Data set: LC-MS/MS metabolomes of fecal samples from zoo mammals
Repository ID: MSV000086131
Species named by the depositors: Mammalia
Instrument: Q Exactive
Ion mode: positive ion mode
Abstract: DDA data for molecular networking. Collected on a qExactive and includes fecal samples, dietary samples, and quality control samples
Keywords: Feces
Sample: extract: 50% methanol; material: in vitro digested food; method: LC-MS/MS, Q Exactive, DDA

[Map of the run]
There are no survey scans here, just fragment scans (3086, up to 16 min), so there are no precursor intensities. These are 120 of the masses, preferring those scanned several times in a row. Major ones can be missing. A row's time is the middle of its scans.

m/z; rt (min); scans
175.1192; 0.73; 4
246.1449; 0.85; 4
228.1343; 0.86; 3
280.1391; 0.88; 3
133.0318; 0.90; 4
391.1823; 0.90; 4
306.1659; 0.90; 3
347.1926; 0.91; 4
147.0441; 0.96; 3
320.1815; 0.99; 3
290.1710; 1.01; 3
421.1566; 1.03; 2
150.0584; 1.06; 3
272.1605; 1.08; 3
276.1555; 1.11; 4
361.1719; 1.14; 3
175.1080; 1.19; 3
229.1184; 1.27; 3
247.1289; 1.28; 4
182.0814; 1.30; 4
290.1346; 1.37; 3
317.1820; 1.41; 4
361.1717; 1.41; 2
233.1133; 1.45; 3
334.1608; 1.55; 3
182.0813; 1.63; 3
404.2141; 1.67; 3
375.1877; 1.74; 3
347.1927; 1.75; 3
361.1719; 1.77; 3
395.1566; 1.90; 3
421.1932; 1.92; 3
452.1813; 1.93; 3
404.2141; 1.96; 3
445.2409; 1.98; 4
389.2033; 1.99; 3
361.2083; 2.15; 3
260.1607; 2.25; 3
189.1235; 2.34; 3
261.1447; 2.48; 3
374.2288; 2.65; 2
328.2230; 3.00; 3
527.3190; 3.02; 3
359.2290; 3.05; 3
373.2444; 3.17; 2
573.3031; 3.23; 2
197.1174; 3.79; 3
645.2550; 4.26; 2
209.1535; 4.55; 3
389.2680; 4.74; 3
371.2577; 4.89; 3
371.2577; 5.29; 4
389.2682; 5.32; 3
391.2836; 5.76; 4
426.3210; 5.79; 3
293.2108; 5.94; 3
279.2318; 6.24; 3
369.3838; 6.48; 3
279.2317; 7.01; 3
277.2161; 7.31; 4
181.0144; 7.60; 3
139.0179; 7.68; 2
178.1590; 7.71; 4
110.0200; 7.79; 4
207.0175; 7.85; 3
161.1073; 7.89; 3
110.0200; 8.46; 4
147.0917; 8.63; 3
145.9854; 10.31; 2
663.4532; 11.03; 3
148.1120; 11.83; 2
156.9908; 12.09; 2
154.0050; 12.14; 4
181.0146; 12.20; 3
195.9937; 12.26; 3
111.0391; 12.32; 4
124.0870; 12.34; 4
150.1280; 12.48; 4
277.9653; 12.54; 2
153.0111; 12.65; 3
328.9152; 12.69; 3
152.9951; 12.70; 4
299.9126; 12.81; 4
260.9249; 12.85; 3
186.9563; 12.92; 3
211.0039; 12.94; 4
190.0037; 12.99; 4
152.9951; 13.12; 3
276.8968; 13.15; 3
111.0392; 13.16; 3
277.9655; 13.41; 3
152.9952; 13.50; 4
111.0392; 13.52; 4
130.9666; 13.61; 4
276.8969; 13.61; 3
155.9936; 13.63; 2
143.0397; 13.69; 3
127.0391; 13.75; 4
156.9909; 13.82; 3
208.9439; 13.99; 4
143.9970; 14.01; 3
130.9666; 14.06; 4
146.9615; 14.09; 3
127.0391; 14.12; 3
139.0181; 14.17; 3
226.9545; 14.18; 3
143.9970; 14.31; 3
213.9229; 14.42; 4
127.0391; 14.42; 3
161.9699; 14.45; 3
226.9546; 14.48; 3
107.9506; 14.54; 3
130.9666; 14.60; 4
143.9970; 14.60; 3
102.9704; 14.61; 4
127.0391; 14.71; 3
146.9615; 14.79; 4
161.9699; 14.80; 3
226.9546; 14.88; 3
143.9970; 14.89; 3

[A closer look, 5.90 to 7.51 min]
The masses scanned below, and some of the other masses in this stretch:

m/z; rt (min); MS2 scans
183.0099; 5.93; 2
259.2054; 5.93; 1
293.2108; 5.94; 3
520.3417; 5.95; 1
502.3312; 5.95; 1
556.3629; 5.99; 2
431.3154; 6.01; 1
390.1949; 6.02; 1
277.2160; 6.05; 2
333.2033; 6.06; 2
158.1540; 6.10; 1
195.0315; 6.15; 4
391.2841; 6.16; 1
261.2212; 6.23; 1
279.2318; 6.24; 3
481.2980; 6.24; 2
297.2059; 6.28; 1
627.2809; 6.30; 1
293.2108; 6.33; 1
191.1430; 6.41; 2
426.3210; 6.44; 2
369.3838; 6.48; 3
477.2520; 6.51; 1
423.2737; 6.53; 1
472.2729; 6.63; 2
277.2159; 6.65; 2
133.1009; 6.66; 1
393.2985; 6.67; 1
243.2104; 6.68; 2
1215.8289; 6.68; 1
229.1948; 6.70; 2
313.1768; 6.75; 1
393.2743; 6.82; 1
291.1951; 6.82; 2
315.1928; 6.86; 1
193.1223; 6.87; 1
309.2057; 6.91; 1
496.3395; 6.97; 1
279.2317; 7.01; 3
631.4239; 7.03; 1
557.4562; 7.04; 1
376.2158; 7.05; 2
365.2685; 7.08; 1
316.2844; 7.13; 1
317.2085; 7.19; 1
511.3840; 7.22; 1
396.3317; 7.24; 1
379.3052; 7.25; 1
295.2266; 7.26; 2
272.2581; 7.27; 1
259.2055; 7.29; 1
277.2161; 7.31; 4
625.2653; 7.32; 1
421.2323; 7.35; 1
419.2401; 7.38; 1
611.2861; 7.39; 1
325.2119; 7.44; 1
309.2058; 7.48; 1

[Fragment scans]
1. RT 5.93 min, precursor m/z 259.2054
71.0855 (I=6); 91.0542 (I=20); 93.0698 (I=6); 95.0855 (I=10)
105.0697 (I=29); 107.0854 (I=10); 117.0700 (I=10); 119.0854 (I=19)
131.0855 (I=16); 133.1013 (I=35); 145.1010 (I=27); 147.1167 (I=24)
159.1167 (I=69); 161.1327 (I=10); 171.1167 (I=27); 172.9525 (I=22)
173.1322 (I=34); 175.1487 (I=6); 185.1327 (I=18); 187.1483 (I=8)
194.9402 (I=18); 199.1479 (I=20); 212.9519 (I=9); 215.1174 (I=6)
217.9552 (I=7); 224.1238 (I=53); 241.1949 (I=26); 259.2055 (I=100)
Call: Ion formula C18H27O+; adduct and structure open. Class: Fatty Acyls.
Peaks: m/z 71.0855 C5H11+ | m/z 91.0542 C7H7+ | m/z 93.0698 C7H9+ | m/z 95.0855 C7H11+ | m/z 105.0697 C8H9+ | m/z 107.0854 C8H11+ | m/z 117.0700 C9H9+ | m/z 119.0854 C9H11+ | m/z 131.0855 C10H11+ | m/z 133.1013 C10H13+ | m/z 145.1010 C11H13+ | m/z 147.1167 C11H15+ | m/z 159.1167 C12H15+ | m/z 161.1327 C12H17+ | m/z 171.1167 C13H15+ | m/z 173.1322 C13H17+ | m/z 175.1487 C13H19+ | m/z 185.1327 C14H17+ | m/z 187.1483 C14H19+ | m/z 199.1479 C15H19+ | m/z 241.1949 C18H25+ | m/z 259.2055 precursor

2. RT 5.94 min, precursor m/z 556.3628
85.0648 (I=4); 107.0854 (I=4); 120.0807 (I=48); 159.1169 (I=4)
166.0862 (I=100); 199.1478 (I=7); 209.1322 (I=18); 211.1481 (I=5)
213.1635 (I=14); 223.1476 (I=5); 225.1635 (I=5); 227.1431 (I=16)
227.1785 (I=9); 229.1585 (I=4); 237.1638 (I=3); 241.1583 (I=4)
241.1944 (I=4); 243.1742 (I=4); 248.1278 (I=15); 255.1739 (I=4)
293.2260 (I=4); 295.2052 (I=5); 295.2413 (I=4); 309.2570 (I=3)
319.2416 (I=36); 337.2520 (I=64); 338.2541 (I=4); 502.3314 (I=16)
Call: [M+H]+, C33H49NO6, CC(CCC(=O)NC(Cc1ccccc1)C(=O)O)C1CCC2C3C(O)CC4CC(O)CCC4(C)C3CC(O)C12C, Phe-CA [level 2].
Peaks: m/z 107.0854 C8H11+ | m/z 120.0807 C8H10N+ phenylalanine immonium | m/z 159.1169 C12H15+ | m/z 166.0862 C9H12NO2+ (piece *NC(Cc1ccccc1)C(=O)O) | m/z 199.1478 C15H19+ | m/z 209.1322 C16H17+ | m/z 211.1481 C16H19+ | m/z 213.1635 C16H21+ | m/z 223.1476 C17H19+ | m/z 225.1635 C17H21+ | m/z 227.1431 C16H19O+ | m/z 227.1785 C17H23+ | m/z 229.1585 C16H21O+ | m/z 237.1638 C18H21+ | m/z 241.1583 C17H21O+ | m/z 241.1944 C18H25+ | m/z 243.1742 C17H23O+ | m/z 248.1278 C14H18NO3+ (piece *C(C)CCC(=O)NC(Cc1ccccc1)C(=O)O) | m/z 255.1739 C18H23O+ | m/z 293.2260 C22H29+ | m/z 295.2052 C21H27O+ | m/z 295.2413 C22H31+ | m/z 309.2570 C23H33+ | m/z 319.2416 C24H31+ | m/z 337.2520 C24H33O+ | m/z 502.3314 C33H44NO3+

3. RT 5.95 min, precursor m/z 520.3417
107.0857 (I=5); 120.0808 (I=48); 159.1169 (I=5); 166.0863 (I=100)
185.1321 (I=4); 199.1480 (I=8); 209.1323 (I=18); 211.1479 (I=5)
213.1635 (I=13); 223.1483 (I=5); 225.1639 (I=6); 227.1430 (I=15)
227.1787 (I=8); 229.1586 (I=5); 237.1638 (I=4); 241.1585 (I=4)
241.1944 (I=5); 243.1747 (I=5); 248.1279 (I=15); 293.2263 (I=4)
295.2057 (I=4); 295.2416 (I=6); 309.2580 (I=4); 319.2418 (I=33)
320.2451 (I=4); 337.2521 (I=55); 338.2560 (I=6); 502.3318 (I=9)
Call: Elutes with scan 2, and the two masses fit one molecule, C33H49NO6, as [M+H]+ there and [M+H-2H2O]+ here. That would make the ion C33H46NO4+.
Peaks: m/z 107.0857 C8H11+ | m/z 120.0808 C8H10N+ | m/z 159.1169 C12H15+ | m/z 166.0863 C9H12NO2+ | m/z 199.1480 C15H19+ | m/z 209.1323 C16H17+ | m/z 211.1479 C16H19+ | m/z 213.1635 C16H21+ | m/z 223.1483 C17H19+ | m/z 225.1639 C17H21+ | m/z 227.1430 C16H19O+ | m/z 227.1787 C17H23+ | m/z 229.1586 C16H21O+ | m/z 241.1944 C18H25+ | m/z 243.1747 C17H23O+ | m/z 248.1279 C14H18NO3+ | m/z 295.2057 C21H27O+ | m/z 295.2416 C22H31+ | m/z 319.2418 C24H31+ | m/z 337.2521 C24H33O+ | m/z 502.3318 C33H44NO3+

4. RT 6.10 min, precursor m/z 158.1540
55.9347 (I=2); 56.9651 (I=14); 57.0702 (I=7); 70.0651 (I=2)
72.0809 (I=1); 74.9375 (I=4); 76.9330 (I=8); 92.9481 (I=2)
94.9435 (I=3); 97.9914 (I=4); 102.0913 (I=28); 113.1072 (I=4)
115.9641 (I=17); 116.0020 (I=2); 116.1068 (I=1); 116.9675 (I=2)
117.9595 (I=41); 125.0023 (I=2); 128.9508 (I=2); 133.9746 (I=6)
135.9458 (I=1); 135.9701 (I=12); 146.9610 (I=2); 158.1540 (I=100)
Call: Ion formula probably C9H20NO+. The call may need more than this one scan.

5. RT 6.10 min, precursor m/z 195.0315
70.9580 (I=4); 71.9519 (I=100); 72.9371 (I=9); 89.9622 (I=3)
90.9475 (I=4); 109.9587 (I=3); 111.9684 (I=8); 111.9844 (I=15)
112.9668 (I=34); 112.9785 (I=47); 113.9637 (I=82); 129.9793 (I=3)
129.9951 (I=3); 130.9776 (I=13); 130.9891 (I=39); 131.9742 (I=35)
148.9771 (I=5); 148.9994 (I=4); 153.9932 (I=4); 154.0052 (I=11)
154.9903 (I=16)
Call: Likely inorganic or metal-containing ion.

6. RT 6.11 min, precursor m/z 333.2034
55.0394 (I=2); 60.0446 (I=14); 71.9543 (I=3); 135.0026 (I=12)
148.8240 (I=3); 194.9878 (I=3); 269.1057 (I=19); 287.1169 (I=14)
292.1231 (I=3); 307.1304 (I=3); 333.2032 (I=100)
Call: Ion formula probably C18H30NaO4+. A better scan would help confirm this.

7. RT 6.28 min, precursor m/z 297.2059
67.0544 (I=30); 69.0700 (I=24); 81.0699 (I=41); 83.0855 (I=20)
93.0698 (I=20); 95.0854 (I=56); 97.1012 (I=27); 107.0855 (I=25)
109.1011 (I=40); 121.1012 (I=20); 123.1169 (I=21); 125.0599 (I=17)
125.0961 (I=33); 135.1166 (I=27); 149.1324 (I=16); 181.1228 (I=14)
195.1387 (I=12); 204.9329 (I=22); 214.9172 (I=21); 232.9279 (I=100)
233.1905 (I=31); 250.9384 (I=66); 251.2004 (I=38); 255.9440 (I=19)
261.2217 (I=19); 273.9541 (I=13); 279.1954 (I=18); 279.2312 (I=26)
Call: Ion formula probably C17H29O4+.
Peaks: m/z 67.0544 C5H7+ | m/z 69.0700 C5H9+ | m/z 81.0699 C6H9+ | m/z 83.0855 C6H11+ | m/z 93.0698 C7H9+ | m/z 95.0854 C7H11+ | m/z 97.1012 C7H13+ | m/z 107.0855 C8H11+ | m/z 109.1011 C8H13+ | m/z 121.1012 C9H13+ | m/z 123.1169 C9H15+ | m/z 125.0599 C7H9O2+ | m/z 125.0961 C8H13O+ | m/z 135.1166 C10H15+ | m/z 149.1324 C11H17+ | m/z 181.1228 C11H17O2+ | m/z 195.1387 C12H19O2+ | m/z 233.1905 C16H25O+ | m/z 251.2004 C16H27O2+ | m/z 279.1954 C17H27O3+

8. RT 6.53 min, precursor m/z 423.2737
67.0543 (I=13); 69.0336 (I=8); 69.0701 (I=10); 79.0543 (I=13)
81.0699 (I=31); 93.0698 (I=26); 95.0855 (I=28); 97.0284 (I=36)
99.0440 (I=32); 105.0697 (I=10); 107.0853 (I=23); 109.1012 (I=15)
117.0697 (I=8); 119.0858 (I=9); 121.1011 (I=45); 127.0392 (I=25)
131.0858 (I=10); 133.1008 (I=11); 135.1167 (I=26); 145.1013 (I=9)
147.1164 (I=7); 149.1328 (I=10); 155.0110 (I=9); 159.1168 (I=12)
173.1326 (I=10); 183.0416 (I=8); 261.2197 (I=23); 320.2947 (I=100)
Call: Ion formula C24H39O6+; adduct and structure open.
Peaks: m/z 67.0543 C5H7+ | m/z 69.0336 C4H5O+ | m/z 69.0701 C5H9+ | m/z 79.0543 C6H7+ | m/z 81.0699 C6H9+ | m/z 93.0698 C7H9+ | m/z 95.0855 C7H11+ | m/z 97.0284 C5H5O2+ | m/z 99.0440 C5H7O2+ | m/z 105.0697 C8H9+ | m/z 107.0853 C8H11+ | m/z 109.1012 C8H13+ | m/z 117.0697 C9H9+ | m/z 119.0858 C9H11+ | m/z 121.1011 C9H13+ | m/z 127.0392 C6H7O3+ | m/z 131.0858 C10H11+ | m/z 133.1008 C10H13+ | m/z 135.1167 C10H15+ | m/z 145.1013 C11H13+ | m/z 147.1164 C11H15+ | m/z 149.1328 C11H17+ | m/z 159.1168 C12H15+ | m/z 173.1326 C13H17+

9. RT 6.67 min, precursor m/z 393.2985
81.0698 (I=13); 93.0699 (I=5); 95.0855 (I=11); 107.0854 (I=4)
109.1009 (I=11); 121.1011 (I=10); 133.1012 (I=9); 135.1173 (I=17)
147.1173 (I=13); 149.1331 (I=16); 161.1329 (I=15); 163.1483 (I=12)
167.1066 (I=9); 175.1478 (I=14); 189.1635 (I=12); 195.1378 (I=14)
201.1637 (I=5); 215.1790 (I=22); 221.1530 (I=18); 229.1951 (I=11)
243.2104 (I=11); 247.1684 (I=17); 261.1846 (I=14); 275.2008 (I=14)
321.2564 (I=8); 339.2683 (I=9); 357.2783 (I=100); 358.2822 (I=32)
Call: Neutral formula C24H40O4 ([M+H]+); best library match ChenoDeoxyCholic acid, SMILES CC(CCC(=O)O)C1CCC2C3C(O)CC4CC(O)CCC4(C)C3CCC12C. The isomer CC(CCC(=O)O)C1CCC2C3CCC4C(O)C(O)CCC4(C)C3CCC12C fits about as well. Belongs to Steroids and steroid derivatives.
Peaks: m/z 81.0698 C6H9+ | m/z 93.0699 C7H9+ | m/z 95.0855 C7H11+ | m/z 107.0854 C8H11+ | m/z 109.1009 C8H13+ | m/z 121.1011 C9H13+ | m/z 133.1012 C10H13+ | m/z 135.1173 C10H15+ | m/z 147.1173 C11H15+ | m/z 149.1331 C11H17+ | m/z 161.1329 C12H17+ | m/z 163.1483 C12H19+ | m/z 167.1066 C10H15O2+ | m/z 175.1478 C13H19+ | m/z 189.1635 C14H21+ | m/z 195.1378 C12H19O2+ | m/z 201.1637 C15H21+ | m/z 215.1790 C16H23+ | m/z 221.1530 C14H21O2+ | m/z 229.1951 C17H25+ | m/z 243.2104 C18H27+ | m/z 247.1684 C16H23O2+ | m/z 261.1846 C17H25O2+ | m/z 275.2008 C18H27O2+ | m/z 339.2683 C24H35O+ | m/z 357.2783 C24H37O2+

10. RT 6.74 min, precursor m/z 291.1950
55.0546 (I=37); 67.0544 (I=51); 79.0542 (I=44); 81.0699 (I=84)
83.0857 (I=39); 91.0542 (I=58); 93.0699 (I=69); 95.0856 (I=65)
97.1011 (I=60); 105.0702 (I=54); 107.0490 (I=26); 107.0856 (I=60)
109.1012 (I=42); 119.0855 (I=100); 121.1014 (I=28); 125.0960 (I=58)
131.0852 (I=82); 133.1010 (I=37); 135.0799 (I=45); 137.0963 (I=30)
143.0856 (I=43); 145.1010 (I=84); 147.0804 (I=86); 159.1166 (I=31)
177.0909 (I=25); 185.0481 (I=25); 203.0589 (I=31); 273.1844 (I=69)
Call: Level 3: related to FA 18:4;O, with -H2 (-2.0157 Da). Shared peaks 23, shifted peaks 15. Ion C18H27O3+, neutral C18H26O3. Most simply two fewer hydrogens (one more ring or double bond), position undetermined. The link is tentative.
Peaks: m/z 55.0546 C4H7+ | m/z 67.0544 C5H7+ | m/z 79.0542 C6H7+ | m/z 81.0699 C6H9+ | m/z 83.0857 C6H11+ | m/z 91.0542 C7H7+ | m/z 93.0699 C7H9+ | m/z 95.0856 C7H11+ | m/z 97.1011 C7H13+ | m/z 105.0702 C8H9+ | m/z 107.0490 C7H7O+ | m/z 107.0856 C8H11+ | m/z 109.1012 C8H13+ | m/z 119.0855 C9H11+ | m/z 121.1014 C9H13+ | m/z 125.0960 C8H13O+ | m/z 131.0852 C10H11+ | m/z 133.1010 C10H13+ | m/z 135.0799 C9H11O+ | m/z 137.0963 C9H13O+ | m/z 143.0856 C11H11+ | m/z 145.1010 C11H13+ | m/z 147.0804 C10H11O+ | m/z 159.1166 C12H15+ | m/z 273.1844 C18H25O2+

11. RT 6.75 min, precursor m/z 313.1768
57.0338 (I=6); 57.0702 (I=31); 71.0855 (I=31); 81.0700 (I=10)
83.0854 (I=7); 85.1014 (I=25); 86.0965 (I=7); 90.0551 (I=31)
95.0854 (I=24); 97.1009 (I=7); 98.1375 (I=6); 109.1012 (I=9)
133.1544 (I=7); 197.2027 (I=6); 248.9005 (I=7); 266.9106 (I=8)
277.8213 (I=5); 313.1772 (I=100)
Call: By mass alone: 109.1012 C8H13+, 97.1009 C7H13+, 95.0854 C7H11+, 90.0551 C3H8NO2+, 86.0965 C5H12N+, 85.1014 C6H13+, 83.0854 C6H11+, 81.0700 C6H9+, 71.0855 C5H11+, 57.0702 C4H9+, 57.0338 C3H5O+. Formula: undetermined. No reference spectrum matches.

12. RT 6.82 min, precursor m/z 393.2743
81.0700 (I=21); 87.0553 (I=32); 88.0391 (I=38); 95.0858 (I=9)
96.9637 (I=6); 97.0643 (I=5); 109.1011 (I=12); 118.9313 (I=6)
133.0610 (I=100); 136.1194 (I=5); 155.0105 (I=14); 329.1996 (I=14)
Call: Ion C22H37N2O4+, likely [M+H]+ of C22H36N2O4; structure open. Class: Carboxylic acids and derivatives.
Peaks: m/z 81.0700 C6H9+ | m/z 87.0553 C3H7N2O+ | m/z 88.0391 C3H6NO2+ | m/z 95.0858 C7H11+ | m/z 97.0643 C6H9O+ | m/z 109.1011 C8H13+ | m/z 133.0610 C4H9N2O3+ | m/z 329.1996 C20H27NO3+•

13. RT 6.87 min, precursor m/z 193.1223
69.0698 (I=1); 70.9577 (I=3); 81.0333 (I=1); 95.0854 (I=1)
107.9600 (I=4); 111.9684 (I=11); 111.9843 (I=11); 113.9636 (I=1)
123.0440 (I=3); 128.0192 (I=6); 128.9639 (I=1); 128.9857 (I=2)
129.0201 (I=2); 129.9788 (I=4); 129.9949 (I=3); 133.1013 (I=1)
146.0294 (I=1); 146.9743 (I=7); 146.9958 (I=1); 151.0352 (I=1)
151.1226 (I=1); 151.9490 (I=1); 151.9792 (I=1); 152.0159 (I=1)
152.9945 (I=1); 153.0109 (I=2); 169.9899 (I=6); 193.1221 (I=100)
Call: Ion formula probably C12H17O2+.

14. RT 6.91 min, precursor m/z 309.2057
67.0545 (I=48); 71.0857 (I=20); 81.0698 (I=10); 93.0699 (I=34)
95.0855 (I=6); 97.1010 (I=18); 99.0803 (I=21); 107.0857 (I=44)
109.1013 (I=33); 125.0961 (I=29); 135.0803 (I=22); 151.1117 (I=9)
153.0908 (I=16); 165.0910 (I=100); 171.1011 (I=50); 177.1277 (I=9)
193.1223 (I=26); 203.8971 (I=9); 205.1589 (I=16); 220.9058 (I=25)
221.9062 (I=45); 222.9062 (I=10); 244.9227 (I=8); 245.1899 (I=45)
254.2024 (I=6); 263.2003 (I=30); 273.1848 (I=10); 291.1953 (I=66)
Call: Ion formula C18H29O4+; adduct and structure open.
Peaks: m/z 67.0545 C5H7+ | m/z 71.0857 C5H11+ | m/z 81.0698 C6H9+ | m/z 93.0699 C7H9+ | m/z 95.0855 C7H11+ | m/z 97.1010 C7H13+ | m/z 99.0803 C6H11O+ | m/z 107.0857 C8H11+ | m/z 109.1013 C8H13+ | m/z 125.0961 C8H13O+ | m/z 135.0803 C9H11O+ | m/z 151.1117 C10H15O+ | m/z 153.0908 C9H13O2+ | m/z 165.0910 C10H13O2+ | m/z 171.1011 C9H15O3+ | m/z 177.1277 C12H17O+ | m/z 193.1223 C12H17O2+ | m/z 205.1589 C14H21O+ | m/z 245.1899 C17H25O+ | m/z 263.2003 C17H27O2+ | m/z 273.1848 C18H25O2+ | m/z 291.1953 C18H27O3+

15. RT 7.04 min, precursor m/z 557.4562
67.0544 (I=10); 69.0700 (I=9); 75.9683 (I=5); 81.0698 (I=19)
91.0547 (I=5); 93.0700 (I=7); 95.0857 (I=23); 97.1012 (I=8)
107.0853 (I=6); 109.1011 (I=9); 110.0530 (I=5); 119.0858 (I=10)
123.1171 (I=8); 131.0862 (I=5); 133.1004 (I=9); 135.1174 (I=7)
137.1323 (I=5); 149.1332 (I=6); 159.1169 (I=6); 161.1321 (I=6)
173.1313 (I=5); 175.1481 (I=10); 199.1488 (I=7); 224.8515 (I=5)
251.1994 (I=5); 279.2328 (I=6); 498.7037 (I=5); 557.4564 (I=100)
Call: Ion formula C36H61O4+; adduct and structure open. Class: Fatty Acyls.
Peaks: m/z 67.0544 C5H7+ | m/z 69.0700 C5H9+ | m/z 81.0698 C6H9+ | m/z 91.0547 C7H7+ | m/z 93.0700 C7H9+ | m/z 95.0857 C7H11+ | m/z 97.1012 C7H13+ | m/z 107.0853 C8H11+ | m/z 109.1011 C8H13+ | m/z 119.0858 C9H11+ | m/z 123.1171 C9H15+ | m/z 131.0862 C10H11+ | m/z 133.1004 C10H13+ | m/z 135.1174 C10H15+ | m/z 137.1323 C10H17+ | m/z 149.1332 C11H17+ | m/z 159.1169 C12H15+ | m/z 161.1321 C12H17+ | m/z 175.1481 C13H19+ | m/z 199.1488 C15H19+ | m/z 279.2328 C18H31O2+ | m/z 557.4564 precursor

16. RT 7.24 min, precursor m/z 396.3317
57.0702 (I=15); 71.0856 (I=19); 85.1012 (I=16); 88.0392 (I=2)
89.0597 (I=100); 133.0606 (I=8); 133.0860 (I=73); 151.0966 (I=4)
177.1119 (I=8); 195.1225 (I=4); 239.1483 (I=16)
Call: Tentatively 2-[2-[2-[2-(2-decoxyethoxy)ethoxy]ethoxy]ethoxy]ethanol, CCCCCCCCCCOCCOCCOCCOCCOCCO or a related isomer (C20H42O6, [M+NH4]+). Class: Organooxygen compounds.
Peaks: m/z 57.0702 C4H9+ | m/z 71.0856 C5H11+ | m/z 85.1012 C6H13+ | m/z 89.0597 C4H9O2+ | m/z 133.0860 C6H13O3+ | m/z 177.1119 C8H17O4+ | m/z 239.1483 C10H23O6+

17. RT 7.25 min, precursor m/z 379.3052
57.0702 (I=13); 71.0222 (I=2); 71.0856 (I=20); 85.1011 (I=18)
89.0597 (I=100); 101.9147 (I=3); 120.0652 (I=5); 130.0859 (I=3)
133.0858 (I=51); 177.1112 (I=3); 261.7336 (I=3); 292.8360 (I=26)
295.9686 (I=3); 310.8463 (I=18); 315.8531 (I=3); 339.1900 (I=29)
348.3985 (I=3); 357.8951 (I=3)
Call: Appears at about the same time as scan 16, and together they fit one molecule, C20H42O6, as [M+NH4]+ there and [M+H]+ here. That would make the ion C20H43O6+.
Peaks: m/z 57.0702 C4H9+ | m/z 71.0856 C5H11+ | m/z 85.1011 C6H13+ | m/z 89.0597 C4H9O2+ | m/z 133.0858 C6H13O3+

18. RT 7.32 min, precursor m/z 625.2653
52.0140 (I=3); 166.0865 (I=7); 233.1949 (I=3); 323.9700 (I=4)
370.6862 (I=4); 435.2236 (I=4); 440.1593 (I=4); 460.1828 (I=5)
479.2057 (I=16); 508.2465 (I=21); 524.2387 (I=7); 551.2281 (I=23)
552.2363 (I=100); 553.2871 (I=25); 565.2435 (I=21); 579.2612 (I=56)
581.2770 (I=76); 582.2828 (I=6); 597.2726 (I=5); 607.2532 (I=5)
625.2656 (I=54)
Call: Ion C35H37N4O7+, likely [M+H]+ of C35H36N4O7; structure open. Class: Tetrapyrroles and derivatives.
Peaks: m/z 166.0865 C9H12NO2+ | m/z 479.2057 C28H31O7+ | m/z 551.2281 C32H31N4O5+ | m/z 565.2435 C33H33N4O5+ | m/z 579.2612 C34H35N4O5+ | m/z 581.2770 C34H37N4O5+ | m/z 597.2726 C34H37N4O6+ | m/z 607.2532 C35H35N4O6+ | m/z 625.2656 precursor

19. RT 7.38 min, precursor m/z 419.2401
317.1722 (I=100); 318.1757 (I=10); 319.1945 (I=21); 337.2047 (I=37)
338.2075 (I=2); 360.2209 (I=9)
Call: Ion C22H36NaO6+, likely [M+Na]+ of C22H36O6; structure open.
Peaks: m/z 317.1722 C17H26NaO4+

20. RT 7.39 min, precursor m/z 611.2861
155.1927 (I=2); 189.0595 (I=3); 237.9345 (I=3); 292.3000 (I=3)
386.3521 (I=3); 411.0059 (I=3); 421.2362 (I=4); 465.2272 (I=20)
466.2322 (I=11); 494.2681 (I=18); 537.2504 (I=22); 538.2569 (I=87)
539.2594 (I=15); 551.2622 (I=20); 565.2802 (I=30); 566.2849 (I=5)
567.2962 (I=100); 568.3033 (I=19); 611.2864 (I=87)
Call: Ion C35H39N4O6+, likely [M+H]+ of C35H38N4O6; structure open. Class: Tetrapyrroles and derivatives.
Peaks: m/z 466.2322 C26H32N3O5+ | m/z 494.2681 C33H36NO3+ | m/z 537.2504 C32H33N4O4+ | m/z 565.2802 C34H37N4O4+ | m/z 567.2962 C34H39N4O4+ | m/z 611.2864 precursor

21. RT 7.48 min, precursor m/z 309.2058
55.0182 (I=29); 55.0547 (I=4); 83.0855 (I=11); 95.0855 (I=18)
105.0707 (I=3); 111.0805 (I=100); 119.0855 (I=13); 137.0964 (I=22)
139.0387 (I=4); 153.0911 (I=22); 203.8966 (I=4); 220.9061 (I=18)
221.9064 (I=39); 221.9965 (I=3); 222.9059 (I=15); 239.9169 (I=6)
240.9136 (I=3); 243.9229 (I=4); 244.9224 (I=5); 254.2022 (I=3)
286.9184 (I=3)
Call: Ion formula probably C18H29O4+.
Peaks: m/z 55.0182 C3H3O+ | m/z 55.0547 C4H7+ | m/z 83.0855 C6H11+ | m/z 95.0855 C7H11+ | m/z 111.0805 C7H11O+ | m/z 119.0855 C9H11+ | m/z 137.0964 C9H13O+ | m/z 153.0911 C9H13O2+

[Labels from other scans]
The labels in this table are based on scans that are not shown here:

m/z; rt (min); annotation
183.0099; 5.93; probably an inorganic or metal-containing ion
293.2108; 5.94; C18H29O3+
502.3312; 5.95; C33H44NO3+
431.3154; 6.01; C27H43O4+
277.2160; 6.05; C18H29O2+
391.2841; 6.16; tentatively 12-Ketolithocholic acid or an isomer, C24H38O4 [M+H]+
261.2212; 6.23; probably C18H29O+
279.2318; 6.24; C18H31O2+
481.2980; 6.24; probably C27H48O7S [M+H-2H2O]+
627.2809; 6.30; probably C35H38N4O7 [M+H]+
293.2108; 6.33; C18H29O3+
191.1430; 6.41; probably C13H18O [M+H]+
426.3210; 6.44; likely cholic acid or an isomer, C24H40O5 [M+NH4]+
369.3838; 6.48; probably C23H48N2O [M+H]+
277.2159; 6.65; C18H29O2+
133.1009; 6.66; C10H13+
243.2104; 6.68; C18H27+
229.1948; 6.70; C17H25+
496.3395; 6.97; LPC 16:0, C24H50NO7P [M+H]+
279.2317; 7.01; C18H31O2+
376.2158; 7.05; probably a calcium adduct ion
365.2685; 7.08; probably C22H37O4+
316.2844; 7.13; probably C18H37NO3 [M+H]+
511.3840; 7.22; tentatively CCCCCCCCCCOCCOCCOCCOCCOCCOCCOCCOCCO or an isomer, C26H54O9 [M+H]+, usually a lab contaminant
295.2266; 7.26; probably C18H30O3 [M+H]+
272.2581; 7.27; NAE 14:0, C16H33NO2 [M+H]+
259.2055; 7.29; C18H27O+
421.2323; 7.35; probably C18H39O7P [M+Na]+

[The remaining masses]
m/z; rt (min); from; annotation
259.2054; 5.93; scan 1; C18H27O+
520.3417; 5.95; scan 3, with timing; probably [M+H-2H2O]+ of the molecule that gives 556.3629 (putatively Phe-CA)
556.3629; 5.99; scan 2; putatively Phe-CA, C33H49NO6 [M+H]+
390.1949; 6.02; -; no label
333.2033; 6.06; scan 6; tentatively C18H30NaO4+
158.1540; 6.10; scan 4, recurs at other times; tentatively C9H20NO+ (perhaps background, or a peak's tail)
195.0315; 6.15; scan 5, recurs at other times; probably an inorganic or metal-containing ion (perhaps background, or a peak's tail)
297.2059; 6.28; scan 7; tentatively C17H29O4+
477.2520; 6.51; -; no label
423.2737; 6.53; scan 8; C24H39O6+
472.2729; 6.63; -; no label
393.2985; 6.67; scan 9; putatively ChenoDeoxyCholic acid or an isomer, C24H40O4 [M+H]+
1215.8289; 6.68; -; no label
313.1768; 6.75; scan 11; no label
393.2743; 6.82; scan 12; probably C22H36N2O4 [M+H]+
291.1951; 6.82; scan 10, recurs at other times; C18H27O3+ (perhaps background, or a peak's tail)
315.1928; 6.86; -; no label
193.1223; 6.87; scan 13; tentatively C12H17O2+
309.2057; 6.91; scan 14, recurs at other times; C18H29O4+ (perhaps background, or a peak's tail)
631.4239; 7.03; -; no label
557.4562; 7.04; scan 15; C36H61O4+
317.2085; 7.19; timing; probably [M+Na]+ of the molecule that gives 295.2266 (C18H30O3)
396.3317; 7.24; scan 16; tentatively 2-[2-[2-[2-(2-decoxyethoxy)ethoxy]ethoxy]ethoxy]ethanol or an isomer, C20H42O6 [M+NH4]+, usually a lab contaminant
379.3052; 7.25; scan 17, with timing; probably [M+H]+ of the molecule that gives 396.3317 (C20H42O6), usually a lab contaminant
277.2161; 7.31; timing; probably [M+H-H2O]+ of the molecule that gives 295.2266 (C18H30O3)
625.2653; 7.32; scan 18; probably C35H36N4O7 [M+H]+
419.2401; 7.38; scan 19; probably C22H36O6 [M+Na]+
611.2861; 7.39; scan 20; probably C35H38N4O6 [M+H]+
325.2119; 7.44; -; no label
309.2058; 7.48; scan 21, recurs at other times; tentatively C18H29O4+ (perhaps background, or a peak's tail)

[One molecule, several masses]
- At 5.99 min, 2 masses probably come from one molecule, putatively Phe-CA (C33H49NO6): 556.3629 [M+H]+ and 520.3417 [M+H-2H2O]+.
- At 7.24 min, 2 masses probably come from one molecule, tentatively 2-[2-[2-[2-(2-decoxyethoxy)ethoxy]ethoxy]ethoxy]ethanol or an isomer (C20H42O6), usually a lab contaminant: 396.3317 [M+NH4]+ and 379.3052 [M+H]+.
- At 7.26 min, 3 masses probably come from one molecule, C18H30O3: 295.2266 [M+H]+, 317.2085 [M+Na]+ and 277.2161 [M+H-H2O]+.